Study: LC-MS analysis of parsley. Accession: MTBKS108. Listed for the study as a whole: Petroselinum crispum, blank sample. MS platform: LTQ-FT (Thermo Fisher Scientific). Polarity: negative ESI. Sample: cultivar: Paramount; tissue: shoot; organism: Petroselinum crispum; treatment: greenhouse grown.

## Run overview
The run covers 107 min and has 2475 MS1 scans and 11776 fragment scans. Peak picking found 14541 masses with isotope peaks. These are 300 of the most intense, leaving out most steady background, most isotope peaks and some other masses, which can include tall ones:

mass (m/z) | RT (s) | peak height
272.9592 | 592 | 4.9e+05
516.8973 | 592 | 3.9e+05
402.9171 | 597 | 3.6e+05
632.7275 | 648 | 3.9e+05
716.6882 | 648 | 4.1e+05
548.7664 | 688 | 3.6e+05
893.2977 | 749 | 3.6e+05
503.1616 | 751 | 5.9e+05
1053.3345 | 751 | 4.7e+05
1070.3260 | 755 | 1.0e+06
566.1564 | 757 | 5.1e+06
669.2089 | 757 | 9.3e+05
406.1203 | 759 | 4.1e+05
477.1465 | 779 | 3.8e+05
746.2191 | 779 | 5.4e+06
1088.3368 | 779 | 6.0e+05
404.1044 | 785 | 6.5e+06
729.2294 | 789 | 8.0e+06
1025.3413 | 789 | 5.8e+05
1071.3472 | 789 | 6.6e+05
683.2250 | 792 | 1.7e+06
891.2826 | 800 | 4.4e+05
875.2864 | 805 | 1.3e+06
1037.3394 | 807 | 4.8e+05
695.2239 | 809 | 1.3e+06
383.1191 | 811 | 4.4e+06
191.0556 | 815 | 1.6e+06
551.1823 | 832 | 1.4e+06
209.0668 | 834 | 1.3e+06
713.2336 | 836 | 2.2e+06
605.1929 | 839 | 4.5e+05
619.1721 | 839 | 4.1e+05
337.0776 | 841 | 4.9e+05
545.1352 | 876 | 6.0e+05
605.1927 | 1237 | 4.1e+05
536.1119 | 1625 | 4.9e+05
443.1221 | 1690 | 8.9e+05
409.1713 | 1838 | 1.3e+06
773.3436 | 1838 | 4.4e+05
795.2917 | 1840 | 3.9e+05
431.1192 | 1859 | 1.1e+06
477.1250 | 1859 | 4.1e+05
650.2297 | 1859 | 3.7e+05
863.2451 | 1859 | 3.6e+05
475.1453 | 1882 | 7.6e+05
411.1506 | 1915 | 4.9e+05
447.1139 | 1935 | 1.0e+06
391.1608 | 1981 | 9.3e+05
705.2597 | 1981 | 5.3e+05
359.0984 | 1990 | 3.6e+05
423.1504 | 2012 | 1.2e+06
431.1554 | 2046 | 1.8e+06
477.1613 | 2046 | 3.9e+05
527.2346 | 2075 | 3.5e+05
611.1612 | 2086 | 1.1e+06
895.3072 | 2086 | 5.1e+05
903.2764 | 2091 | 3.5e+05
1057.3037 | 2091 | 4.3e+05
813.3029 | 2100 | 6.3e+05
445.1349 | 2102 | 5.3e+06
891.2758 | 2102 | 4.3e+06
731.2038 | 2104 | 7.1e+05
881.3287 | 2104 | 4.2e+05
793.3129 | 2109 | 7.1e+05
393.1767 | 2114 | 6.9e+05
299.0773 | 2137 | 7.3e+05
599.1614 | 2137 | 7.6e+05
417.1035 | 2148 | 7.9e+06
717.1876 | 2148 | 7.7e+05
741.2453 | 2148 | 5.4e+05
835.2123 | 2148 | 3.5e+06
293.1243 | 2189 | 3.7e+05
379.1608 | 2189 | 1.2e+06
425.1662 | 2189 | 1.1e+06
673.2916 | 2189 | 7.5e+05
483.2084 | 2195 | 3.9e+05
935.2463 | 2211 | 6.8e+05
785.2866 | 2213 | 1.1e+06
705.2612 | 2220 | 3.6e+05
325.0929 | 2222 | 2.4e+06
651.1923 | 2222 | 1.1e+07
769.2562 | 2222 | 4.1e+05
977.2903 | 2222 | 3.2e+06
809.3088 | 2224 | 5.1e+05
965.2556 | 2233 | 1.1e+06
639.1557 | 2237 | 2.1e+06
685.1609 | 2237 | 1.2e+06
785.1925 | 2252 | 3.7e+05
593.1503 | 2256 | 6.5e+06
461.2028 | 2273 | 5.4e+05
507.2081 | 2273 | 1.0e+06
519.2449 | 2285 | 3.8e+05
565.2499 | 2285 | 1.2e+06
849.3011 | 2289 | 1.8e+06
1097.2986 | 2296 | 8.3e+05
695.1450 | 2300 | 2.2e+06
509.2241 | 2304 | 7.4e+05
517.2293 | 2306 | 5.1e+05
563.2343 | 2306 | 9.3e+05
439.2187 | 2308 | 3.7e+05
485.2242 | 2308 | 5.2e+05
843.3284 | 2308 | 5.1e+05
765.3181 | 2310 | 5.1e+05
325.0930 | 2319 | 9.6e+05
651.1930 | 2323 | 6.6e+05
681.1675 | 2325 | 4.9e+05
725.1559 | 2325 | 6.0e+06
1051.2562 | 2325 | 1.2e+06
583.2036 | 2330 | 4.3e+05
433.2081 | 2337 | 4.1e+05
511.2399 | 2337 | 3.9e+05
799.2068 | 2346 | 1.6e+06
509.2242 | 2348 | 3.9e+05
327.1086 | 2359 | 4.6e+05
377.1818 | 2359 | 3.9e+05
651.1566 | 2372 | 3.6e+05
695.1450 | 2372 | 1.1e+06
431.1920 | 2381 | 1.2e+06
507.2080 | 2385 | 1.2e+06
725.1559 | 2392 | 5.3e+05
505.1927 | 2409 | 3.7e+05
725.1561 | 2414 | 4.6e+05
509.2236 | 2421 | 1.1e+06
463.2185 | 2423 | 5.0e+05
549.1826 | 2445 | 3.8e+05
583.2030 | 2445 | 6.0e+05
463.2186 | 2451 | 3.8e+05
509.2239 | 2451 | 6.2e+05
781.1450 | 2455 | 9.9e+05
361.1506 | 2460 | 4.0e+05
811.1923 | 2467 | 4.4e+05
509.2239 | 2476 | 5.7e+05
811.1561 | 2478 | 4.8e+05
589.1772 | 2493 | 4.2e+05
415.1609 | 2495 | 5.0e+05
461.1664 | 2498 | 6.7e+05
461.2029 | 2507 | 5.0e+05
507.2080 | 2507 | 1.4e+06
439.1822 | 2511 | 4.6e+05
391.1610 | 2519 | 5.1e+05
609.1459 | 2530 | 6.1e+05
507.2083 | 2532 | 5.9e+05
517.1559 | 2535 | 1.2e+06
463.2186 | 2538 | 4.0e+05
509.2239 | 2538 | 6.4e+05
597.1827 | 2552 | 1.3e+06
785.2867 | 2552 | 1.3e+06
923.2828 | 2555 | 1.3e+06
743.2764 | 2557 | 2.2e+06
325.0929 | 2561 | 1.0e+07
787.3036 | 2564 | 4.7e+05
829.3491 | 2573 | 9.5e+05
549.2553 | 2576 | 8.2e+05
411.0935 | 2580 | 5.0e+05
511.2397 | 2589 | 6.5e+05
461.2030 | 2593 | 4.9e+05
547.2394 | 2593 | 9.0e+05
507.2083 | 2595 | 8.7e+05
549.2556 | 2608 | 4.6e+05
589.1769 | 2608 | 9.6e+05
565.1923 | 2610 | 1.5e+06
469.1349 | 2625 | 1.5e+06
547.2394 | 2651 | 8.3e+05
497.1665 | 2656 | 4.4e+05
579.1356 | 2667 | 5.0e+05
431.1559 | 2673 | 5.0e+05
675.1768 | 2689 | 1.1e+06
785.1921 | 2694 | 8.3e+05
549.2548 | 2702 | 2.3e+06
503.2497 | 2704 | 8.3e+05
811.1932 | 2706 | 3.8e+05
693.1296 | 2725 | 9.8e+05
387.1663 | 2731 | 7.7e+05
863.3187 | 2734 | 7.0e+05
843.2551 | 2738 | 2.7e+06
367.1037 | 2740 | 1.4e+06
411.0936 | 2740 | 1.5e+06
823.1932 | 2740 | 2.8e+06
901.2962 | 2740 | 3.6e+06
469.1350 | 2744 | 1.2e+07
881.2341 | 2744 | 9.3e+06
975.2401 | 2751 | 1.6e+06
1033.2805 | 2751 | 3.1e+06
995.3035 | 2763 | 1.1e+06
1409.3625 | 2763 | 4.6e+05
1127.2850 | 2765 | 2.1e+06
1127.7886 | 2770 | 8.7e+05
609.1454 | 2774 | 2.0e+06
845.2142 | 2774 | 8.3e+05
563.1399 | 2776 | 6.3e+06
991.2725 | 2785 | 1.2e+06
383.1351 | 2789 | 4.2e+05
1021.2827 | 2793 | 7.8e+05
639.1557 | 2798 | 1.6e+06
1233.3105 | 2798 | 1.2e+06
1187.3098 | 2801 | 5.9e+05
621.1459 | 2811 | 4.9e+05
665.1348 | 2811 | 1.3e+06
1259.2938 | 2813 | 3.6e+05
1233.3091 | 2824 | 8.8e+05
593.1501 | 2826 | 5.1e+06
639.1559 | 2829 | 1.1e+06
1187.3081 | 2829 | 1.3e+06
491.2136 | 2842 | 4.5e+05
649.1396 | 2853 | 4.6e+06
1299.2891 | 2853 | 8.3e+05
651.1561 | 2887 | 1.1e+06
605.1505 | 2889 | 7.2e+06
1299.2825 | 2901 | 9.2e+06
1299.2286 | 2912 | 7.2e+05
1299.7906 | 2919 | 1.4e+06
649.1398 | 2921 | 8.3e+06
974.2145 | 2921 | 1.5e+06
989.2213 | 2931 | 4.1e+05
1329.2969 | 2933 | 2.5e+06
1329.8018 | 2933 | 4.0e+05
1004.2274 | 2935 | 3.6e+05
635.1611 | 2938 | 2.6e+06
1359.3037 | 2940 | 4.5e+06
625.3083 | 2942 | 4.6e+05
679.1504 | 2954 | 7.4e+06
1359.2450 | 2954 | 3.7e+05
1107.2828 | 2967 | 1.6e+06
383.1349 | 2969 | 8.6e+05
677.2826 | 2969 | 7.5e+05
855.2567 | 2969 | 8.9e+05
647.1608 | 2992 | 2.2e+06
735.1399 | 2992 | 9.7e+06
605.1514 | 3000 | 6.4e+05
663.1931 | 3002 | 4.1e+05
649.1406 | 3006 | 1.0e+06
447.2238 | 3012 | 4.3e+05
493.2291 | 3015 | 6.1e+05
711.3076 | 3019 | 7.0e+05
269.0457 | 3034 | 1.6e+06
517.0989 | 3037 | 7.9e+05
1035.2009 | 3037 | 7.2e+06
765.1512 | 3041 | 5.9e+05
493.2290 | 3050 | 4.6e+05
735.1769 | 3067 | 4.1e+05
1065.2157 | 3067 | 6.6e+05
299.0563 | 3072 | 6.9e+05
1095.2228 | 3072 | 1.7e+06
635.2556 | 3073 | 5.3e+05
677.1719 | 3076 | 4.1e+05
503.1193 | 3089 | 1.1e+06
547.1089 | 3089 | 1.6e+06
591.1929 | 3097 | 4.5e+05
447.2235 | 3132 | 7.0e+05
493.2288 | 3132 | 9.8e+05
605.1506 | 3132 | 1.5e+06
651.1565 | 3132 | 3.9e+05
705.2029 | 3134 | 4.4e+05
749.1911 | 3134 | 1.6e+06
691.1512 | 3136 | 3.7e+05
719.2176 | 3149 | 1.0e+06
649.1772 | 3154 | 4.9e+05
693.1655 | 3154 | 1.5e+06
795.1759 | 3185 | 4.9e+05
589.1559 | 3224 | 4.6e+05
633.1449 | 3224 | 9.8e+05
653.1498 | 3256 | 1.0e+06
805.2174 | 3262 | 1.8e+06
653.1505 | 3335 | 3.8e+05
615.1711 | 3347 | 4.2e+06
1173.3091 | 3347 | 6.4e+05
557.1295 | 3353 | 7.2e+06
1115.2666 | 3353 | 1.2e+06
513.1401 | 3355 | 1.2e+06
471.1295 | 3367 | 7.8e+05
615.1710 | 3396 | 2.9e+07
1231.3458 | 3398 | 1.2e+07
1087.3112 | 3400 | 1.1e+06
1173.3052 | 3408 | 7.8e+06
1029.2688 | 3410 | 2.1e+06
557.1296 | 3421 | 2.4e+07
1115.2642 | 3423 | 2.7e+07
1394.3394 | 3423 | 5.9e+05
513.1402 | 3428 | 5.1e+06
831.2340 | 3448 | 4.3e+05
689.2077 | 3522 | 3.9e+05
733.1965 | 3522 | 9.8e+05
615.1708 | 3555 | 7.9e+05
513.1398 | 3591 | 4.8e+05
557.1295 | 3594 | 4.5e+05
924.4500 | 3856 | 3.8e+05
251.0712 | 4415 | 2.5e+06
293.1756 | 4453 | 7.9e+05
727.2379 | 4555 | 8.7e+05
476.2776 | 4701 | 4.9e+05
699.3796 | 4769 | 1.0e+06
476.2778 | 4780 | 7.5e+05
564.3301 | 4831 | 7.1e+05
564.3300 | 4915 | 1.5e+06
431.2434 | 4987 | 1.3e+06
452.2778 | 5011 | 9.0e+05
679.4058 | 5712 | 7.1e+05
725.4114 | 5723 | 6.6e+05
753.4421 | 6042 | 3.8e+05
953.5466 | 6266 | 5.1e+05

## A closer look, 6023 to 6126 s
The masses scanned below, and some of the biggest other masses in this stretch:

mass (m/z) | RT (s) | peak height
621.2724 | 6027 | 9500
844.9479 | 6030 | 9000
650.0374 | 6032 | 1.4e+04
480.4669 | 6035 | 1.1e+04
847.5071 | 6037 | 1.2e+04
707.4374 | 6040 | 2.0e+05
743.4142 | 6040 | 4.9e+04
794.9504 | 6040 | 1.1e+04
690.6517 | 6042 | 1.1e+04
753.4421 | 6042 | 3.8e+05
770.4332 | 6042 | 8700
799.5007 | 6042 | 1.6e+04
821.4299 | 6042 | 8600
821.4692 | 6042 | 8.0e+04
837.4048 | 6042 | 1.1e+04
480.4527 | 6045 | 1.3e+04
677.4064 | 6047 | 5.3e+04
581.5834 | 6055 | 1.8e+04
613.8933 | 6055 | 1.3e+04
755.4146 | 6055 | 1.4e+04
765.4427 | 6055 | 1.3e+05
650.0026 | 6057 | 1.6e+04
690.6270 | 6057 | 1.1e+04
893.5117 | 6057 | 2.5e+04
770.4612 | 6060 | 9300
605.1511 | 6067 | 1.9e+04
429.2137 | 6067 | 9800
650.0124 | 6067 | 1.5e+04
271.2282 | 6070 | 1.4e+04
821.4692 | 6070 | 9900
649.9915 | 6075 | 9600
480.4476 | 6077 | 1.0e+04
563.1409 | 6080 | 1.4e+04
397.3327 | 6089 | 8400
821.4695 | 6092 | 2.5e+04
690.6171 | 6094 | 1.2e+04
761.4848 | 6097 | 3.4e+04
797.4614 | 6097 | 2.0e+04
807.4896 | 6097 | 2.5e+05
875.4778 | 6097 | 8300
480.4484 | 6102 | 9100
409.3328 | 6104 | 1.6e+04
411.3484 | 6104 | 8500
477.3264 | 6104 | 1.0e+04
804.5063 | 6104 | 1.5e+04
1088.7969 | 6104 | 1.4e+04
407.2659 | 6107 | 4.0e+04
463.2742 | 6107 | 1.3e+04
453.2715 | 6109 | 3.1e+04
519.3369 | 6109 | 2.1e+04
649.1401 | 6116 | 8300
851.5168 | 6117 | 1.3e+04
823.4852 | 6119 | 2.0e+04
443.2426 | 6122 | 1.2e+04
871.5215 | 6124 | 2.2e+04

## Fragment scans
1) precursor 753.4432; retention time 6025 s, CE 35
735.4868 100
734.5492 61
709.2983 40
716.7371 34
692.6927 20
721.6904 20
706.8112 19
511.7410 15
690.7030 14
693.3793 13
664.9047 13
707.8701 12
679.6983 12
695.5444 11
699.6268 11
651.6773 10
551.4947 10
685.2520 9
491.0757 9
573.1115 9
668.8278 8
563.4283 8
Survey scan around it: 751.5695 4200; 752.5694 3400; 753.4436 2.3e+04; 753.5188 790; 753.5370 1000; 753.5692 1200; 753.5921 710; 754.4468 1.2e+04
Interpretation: Ion formula probably C40H65O13-. Some main peaks are unassigned, so the spectrum may be mixed.

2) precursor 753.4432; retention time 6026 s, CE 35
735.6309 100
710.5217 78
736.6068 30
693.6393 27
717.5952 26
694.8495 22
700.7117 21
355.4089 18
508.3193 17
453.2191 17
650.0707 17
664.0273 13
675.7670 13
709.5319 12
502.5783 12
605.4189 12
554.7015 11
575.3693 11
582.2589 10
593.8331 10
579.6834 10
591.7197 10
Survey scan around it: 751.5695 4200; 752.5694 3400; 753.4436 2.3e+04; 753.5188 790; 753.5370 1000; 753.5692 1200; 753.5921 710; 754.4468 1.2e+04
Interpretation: Ion formula probably C40H65O13-. A better scan would help confirm this. Some main peaks are unassigned, so the spectrum may be mixed.

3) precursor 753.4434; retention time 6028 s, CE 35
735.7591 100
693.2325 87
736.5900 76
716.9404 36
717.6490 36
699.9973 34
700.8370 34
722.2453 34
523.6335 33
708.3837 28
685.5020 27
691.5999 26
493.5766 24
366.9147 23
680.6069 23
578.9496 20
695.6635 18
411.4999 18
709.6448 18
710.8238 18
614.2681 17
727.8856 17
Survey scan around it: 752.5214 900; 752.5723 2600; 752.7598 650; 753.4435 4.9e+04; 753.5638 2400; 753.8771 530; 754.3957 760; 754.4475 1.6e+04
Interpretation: Ion formula probably C40H65O13-. A better scan would help confirm this. Some main peaks are unassigned, so the spectrum may be mixed.

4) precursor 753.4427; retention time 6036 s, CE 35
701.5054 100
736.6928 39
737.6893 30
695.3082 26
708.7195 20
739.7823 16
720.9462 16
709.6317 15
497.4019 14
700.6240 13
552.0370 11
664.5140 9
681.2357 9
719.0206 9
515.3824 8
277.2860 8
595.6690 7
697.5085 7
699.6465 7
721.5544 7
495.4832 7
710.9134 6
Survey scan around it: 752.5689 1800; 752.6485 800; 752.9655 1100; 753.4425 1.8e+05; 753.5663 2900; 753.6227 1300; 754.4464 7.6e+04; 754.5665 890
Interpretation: Ion formula probably C40H65O13-. Some main peaks are unassigned, so the spectrum may be mixed.

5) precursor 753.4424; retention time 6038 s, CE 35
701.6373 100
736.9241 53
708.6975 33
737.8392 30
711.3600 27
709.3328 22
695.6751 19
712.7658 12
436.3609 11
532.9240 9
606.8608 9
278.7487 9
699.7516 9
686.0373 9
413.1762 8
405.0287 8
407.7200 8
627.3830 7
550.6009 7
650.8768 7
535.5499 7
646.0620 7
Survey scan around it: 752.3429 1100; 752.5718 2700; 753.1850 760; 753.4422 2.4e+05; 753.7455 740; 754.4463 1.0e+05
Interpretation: Ion formula probably C40H65O13-. Some main peaks are unassigned, so the spectrum may be mixed.

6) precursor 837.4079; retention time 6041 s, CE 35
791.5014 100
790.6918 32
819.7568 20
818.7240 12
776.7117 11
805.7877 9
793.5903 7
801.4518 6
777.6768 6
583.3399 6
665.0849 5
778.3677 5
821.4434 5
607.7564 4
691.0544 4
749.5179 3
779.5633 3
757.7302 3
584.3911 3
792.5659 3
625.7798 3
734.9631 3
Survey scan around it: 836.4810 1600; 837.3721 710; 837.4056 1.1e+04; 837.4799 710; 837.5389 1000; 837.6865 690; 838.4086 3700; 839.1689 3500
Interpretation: Ion formula probably C47H57N4O10-. Some main peaks are unassigned, so the spectrum may be mixed.

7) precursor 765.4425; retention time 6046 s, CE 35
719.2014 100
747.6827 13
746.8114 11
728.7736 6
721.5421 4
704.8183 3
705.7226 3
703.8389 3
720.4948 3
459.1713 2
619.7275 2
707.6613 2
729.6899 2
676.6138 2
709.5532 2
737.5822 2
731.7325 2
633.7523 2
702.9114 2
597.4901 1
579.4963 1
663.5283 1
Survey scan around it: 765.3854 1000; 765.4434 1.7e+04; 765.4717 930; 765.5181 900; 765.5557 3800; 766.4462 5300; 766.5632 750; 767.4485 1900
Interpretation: Ion formula probably C41H65O13-. A better scan would help confirm this. Some main peaks are unassigned, so the spectrum may be mixed.

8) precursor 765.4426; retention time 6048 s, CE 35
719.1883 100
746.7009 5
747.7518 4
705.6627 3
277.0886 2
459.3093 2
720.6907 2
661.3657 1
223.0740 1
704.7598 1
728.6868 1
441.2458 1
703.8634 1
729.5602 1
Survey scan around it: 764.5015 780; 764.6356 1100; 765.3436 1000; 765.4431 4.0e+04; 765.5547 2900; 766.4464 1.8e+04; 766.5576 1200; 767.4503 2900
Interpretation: Ion formula probably C41H65O13-. A better scan would help confirm this. Some main peaks are unassigned, so the spectrum may be mixed.

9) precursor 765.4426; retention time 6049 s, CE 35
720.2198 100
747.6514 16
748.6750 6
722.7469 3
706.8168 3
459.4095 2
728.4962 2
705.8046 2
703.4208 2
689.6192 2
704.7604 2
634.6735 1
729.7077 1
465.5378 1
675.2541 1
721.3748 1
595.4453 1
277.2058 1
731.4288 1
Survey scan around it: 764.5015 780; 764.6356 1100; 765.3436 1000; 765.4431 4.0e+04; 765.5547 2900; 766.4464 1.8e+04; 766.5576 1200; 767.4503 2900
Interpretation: Ion formula probably C41H65O13-. A better scan would help confirm this. Some main peaks are unassigned, so the spectrum may be mixed.

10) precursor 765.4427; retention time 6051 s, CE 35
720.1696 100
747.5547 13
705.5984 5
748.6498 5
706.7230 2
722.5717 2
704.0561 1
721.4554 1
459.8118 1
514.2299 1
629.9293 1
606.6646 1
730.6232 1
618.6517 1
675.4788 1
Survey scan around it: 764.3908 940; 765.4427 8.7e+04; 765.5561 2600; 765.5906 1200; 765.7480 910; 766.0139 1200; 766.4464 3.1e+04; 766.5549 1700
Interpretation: Ion formula probably C41H65O13-. A better scan would help confirm this. Some main peaks are unassigned, so the spectrum may be mixed.

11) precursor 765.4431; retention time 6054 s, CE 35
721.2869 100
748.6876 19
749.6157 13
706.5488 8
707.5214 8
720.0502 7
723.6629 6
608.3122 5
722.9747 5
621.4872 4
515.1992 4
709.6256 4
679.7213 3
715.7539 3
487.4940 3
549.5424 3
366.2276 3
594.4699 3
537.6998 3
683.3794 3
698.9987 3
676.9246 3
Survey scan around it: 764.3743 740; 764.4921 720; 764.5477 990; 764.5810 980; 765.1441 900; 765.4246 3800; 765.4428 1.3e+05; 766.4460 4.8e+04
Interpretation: Ion formula probably C41H65O13-. A better scan would help confirm this. Some main peaks are unassigned, so the spectrum may be mixed.

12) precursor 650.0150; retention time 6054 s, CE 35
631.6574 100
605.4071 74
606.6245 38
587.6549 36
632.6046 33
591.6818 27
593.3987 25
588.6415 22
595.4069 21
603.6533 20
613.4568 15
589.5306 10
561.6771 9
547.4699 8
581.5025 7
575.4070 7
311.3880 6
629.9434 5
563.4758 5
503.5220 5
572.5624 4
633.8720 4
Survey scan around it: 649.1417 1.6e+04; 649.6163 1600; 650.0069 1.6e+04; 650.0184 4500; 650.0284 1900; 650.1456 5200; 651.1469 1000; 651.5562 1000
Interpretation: Reads as inorganic or metal-containing ion. Confidence 0.65. The spectrum may be mixed.

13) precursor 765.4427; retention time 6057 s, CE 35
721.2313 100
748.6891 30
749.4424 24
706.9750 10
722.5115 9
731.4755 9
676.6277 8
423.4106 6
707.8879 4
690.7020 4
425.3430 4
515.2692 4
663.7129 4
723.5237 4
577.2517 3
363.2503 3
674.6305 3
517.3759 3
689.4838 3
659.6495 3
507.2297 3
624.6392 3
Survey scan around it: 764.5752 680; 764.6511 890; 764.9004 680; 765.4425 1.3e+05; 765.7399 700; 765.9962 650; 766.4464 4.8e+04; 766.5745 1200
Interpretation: Ion formula probably C41H65O13-. Some main peaks are unassigned, so the spectrum may be mixed.

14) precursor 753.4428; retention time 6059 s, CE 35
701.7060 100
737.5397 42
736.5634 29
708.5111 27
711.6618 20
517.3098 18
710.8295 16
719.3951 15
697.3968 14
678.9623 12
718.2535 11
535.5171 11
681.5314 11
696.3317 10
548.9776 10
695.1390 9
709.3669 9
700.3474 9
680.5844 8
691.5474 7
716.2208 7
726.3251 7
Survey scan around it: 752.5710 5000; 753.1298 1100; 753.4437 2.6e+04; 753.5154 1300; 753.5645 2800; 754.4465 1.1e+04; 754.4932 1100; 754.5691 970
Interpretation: Ion formula probably C40H65O13-. Some main peaks are unassigned, so the spectrum may be mixed.

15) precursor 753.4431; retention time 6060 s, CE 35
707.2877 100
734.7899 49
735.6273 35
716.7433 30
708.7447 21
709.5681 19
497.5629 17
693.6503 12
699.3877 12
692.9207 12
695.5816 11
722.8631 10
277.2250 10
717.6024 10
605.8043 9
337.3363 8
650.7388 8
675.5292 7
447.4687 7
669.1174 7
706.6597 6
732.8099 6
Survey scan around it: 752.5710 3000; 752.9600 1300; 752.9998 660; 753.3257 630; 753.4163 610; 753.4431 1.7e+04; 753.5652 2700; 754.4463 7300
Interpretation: Ion formula probably C40H65O13-. Some main peaks are unassigned, so the spectrum may be mixed.

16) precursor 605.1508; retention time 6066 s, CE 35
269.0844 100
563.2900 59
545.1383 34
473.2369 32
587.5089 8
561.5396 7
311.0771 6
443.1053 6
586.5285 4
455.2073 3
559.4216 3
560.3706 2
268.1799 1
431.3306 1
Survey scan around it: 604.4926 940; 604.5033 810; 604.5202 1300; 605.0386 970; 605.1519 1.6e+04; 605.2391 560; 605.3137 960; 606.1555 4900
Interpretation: Ion formula probably C28H29O15-. Some main peaks are unassigned, so the spectrum may be mixed.

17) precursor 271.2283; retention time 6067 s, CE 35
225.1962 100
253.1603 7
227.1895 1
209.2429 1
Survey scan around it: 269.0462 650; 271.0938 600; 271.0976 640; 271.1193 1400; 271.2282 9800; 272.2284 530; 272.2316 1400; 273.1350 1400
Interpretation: Ion formula C16H31O3-; adduct and structure open. A better scan would help confirm this. Some main peaks are unassigned, so the spectrum may be mixed.

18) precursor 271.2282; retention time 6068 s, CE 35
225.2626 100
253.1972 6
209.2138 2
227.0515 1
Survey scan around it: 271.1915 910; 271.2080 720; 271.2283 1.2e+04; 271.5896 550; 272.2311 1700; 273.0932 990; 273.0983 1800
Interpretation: Ion formula probably C16H31O3-. Some main peaks are unassigned, so the spectrum may be mixed.

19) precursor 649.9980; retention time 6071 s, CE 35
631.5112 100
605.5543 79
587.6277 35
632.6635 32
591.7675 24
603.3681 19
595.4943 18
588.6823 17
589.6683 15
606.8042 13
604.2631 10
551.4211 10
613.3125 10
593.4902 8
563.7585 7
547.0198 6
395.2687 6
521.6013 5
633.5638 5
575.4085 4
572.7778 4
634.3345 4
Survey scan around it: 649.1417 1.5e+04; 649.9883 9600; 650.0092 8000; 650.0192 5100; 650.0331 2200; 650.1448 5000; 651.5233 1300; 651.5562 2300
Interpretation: Reads as inorganic or metal-containing ion. Confidence 0.65.

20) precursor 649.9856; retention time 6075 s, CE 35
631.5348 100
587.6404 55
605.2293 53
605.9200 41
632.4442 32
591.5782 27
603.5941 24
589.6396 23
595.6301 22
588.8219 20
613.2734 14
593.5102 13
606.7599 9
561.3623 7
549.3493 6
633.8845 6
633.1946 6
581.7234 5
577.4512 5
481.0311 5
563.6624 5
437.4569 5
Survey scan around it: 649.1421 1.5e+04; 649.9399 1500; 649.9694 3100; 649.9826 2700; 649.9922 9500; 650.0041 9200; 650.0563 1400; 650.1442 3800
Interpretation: Reads as inorganic or metal-containing ion. Confidence 0.65. The spectrum may be mixed.

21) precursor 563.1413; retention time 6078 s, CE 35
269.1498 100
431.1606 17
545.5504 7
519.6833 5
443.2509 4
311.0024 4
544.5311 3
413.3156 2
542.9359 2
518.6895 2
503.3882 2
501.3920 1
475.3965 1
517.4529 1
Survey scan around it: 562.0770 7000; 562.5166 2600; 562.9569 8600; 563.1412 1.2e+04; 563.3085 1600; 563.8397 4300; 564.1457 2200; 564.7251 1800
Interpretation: Ion formula C26H27O14-; adduct and structure open. A better scan would help confirm this. Some main peaks are unassigned, so the spectrum may be mixed. The spectrum may be mixed.

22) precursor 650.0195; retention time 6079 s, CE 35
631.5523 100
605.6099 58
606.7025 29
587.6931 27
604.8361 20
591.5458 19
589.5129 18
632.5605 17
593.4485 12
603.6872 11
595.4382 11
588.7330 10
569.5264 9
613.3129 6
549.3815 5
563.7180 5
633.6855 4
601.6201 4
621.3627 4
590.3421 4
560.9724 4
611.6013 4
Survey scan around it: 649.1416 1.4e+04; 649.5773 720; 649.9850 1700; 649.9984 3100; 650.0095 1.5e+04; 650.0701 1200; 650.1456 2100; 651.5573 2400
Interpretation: Reads as inorganic or metal-containing ion. Confidence 0.65.

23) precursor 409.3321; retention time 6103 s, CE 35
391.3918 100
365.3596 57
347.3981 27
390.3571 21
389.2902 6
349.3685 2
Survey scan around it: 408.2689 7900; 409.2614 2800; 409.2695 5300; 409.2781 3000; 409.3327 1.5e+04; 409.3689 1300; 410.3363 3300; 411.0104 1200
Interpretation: Ion formula probably C25H45O4-. A better scan would help confirm this. Some main peaks are unassigned, so the spectrum may be mixed.

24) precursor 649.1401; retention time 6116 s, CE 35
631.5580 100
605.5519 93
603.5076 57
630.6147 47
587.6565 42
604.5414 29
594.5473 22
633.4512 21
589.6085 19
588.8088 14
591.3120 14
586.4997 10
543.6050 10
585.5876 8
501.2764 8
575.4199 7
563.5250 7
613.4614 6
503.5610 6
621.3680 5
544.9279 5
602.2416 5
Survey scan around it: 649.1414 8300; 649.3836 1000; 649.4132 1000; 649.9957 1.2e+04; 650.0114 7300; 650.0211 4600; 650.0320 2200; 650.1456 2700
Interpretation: Reads as inorganic or metal-containing ion. Confidence 0.65.

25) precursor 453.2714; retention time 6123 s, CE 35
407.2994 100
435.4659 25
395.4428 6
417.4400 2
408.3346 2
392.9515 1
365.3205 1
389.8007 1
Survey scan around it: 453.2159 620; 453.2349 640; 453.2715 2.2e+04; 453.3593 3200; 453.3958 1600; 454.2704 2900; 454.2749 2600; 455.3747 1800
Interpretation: Formula candidates: C23H41N4OS2-, score 0.34.

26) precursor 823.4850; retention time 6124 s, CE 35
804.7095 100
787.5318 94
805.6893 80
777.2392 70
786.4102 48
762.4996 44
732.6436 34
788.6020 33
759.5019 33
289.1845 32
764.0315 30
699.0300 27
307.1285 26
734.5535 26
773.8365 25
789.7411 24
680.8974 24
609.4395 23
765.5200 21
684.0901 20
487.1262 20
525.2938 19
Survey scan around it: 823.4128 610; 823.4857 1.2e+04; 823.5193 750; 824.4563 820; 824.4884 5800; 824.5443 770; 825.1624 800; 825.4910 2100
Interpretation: Ion formula probably C44H71O14-. Some main peaks are unassigned, so the spectrum may be mixed.

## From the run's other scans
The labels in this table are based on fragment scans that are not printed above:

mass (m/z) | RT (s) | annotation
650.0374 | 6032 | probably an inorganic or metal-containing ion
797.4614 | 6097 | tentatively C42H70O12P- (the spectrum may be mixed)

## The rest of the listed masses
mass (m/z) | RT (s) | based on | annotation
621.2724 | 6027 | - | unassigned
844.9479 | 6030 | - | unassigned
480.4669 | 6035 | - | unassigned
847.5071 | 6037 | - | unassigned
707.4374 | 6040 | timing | probably [M-H]- of the molecule that gives 753.4421 (tentatively C39H64O11)
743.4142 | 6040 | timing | probably [M+Cl]- of the molecule that gives 753.4421 (tentatively C39H64O11)
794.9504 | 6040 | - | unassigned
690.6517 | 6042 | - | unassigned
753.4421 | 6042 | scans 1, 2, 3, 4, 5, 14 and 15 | tentatively C40H65O13- (the spectrum may be mixed), which with 707.4374, 743.4142, 770.4332 and 821.4299 fits [M+HCOO]- of C39H64O11
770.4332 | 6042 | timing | probably [M+NO3]- of the molecule that gives 753.4421 (tentatively C39H64O11)
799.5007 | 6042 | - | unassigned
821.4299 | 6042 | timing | probably [M+HCOO+HCOONa]- of the molecule that gives 753.4421 (tentatively C39H64O11)
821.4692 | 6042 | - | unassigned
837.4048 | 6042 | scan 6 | tentatively C47H57N4O10- (the spectrum may be mixed)
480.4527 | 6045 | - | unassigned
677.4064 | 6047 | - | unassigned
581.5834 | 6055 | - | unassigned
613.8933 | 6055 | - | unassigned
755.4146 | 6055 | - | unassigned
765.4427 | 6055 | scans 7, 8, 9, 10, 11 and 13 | tentatively C41H65O13- (the spectrum may be mixed)
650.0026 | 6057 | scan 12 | probably an inorganic or metal-containing ion
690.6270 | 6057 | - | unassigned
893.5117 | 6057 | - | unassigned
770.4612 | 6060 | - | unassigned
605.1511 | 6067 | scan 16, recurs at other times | tentatively C28H29O15- (the spectrum may be mixed) (perhaps background, or a peak's tail)
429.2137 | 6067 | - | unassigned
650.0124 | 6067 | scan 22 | probably an inorganic or metal-containing ion
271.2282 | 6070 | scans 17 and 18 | probably C16H31O3- (the spectrum may be mixed)
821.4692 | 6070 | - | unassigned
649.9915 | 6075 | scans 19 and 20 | probably an inorganic or metal-containing ion
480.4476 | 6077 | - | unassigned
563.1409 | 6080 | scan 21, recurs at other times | probably C26H27O14- (the spectrum may be mixed) (perhaps background, or a peak's tail)
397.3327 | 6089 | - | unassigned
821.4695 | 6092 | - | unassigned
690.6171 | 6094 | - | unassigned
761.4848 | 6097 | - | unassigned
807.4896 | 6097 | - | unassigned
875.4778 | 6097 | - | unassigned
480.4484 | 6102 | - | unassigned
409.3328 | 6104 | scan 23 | tentatively C25H45O4- (the spectrum may be mixed)
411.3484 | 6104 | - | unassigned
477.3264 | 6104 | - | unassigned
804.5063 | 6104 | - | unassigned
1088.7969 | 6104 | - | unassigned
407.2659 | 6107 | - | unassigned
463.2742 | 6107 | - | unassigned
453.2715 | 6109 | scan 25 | unassigned
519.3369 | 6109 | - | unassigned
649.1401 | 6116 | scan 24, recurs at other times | probably an inorganic or metal-containing ion (perhaps background, or a peak's tail)
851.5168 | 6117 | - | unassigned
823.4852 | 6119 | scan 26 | tentatively C44H71O14- (the spectrum may be mixed)
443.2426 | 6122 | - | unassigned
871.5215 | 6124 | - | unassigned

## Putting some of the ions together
- At 6042 s, 5 masses probably come from one molecule, C39H64O11: 753.4421 [M+HCOO]-, 707.4374 [M-H]-, 743.4142 [M+Cl]-, 770.4332 [M+NO3]- and 821.4299 [M+HCOO+HCOONa]-.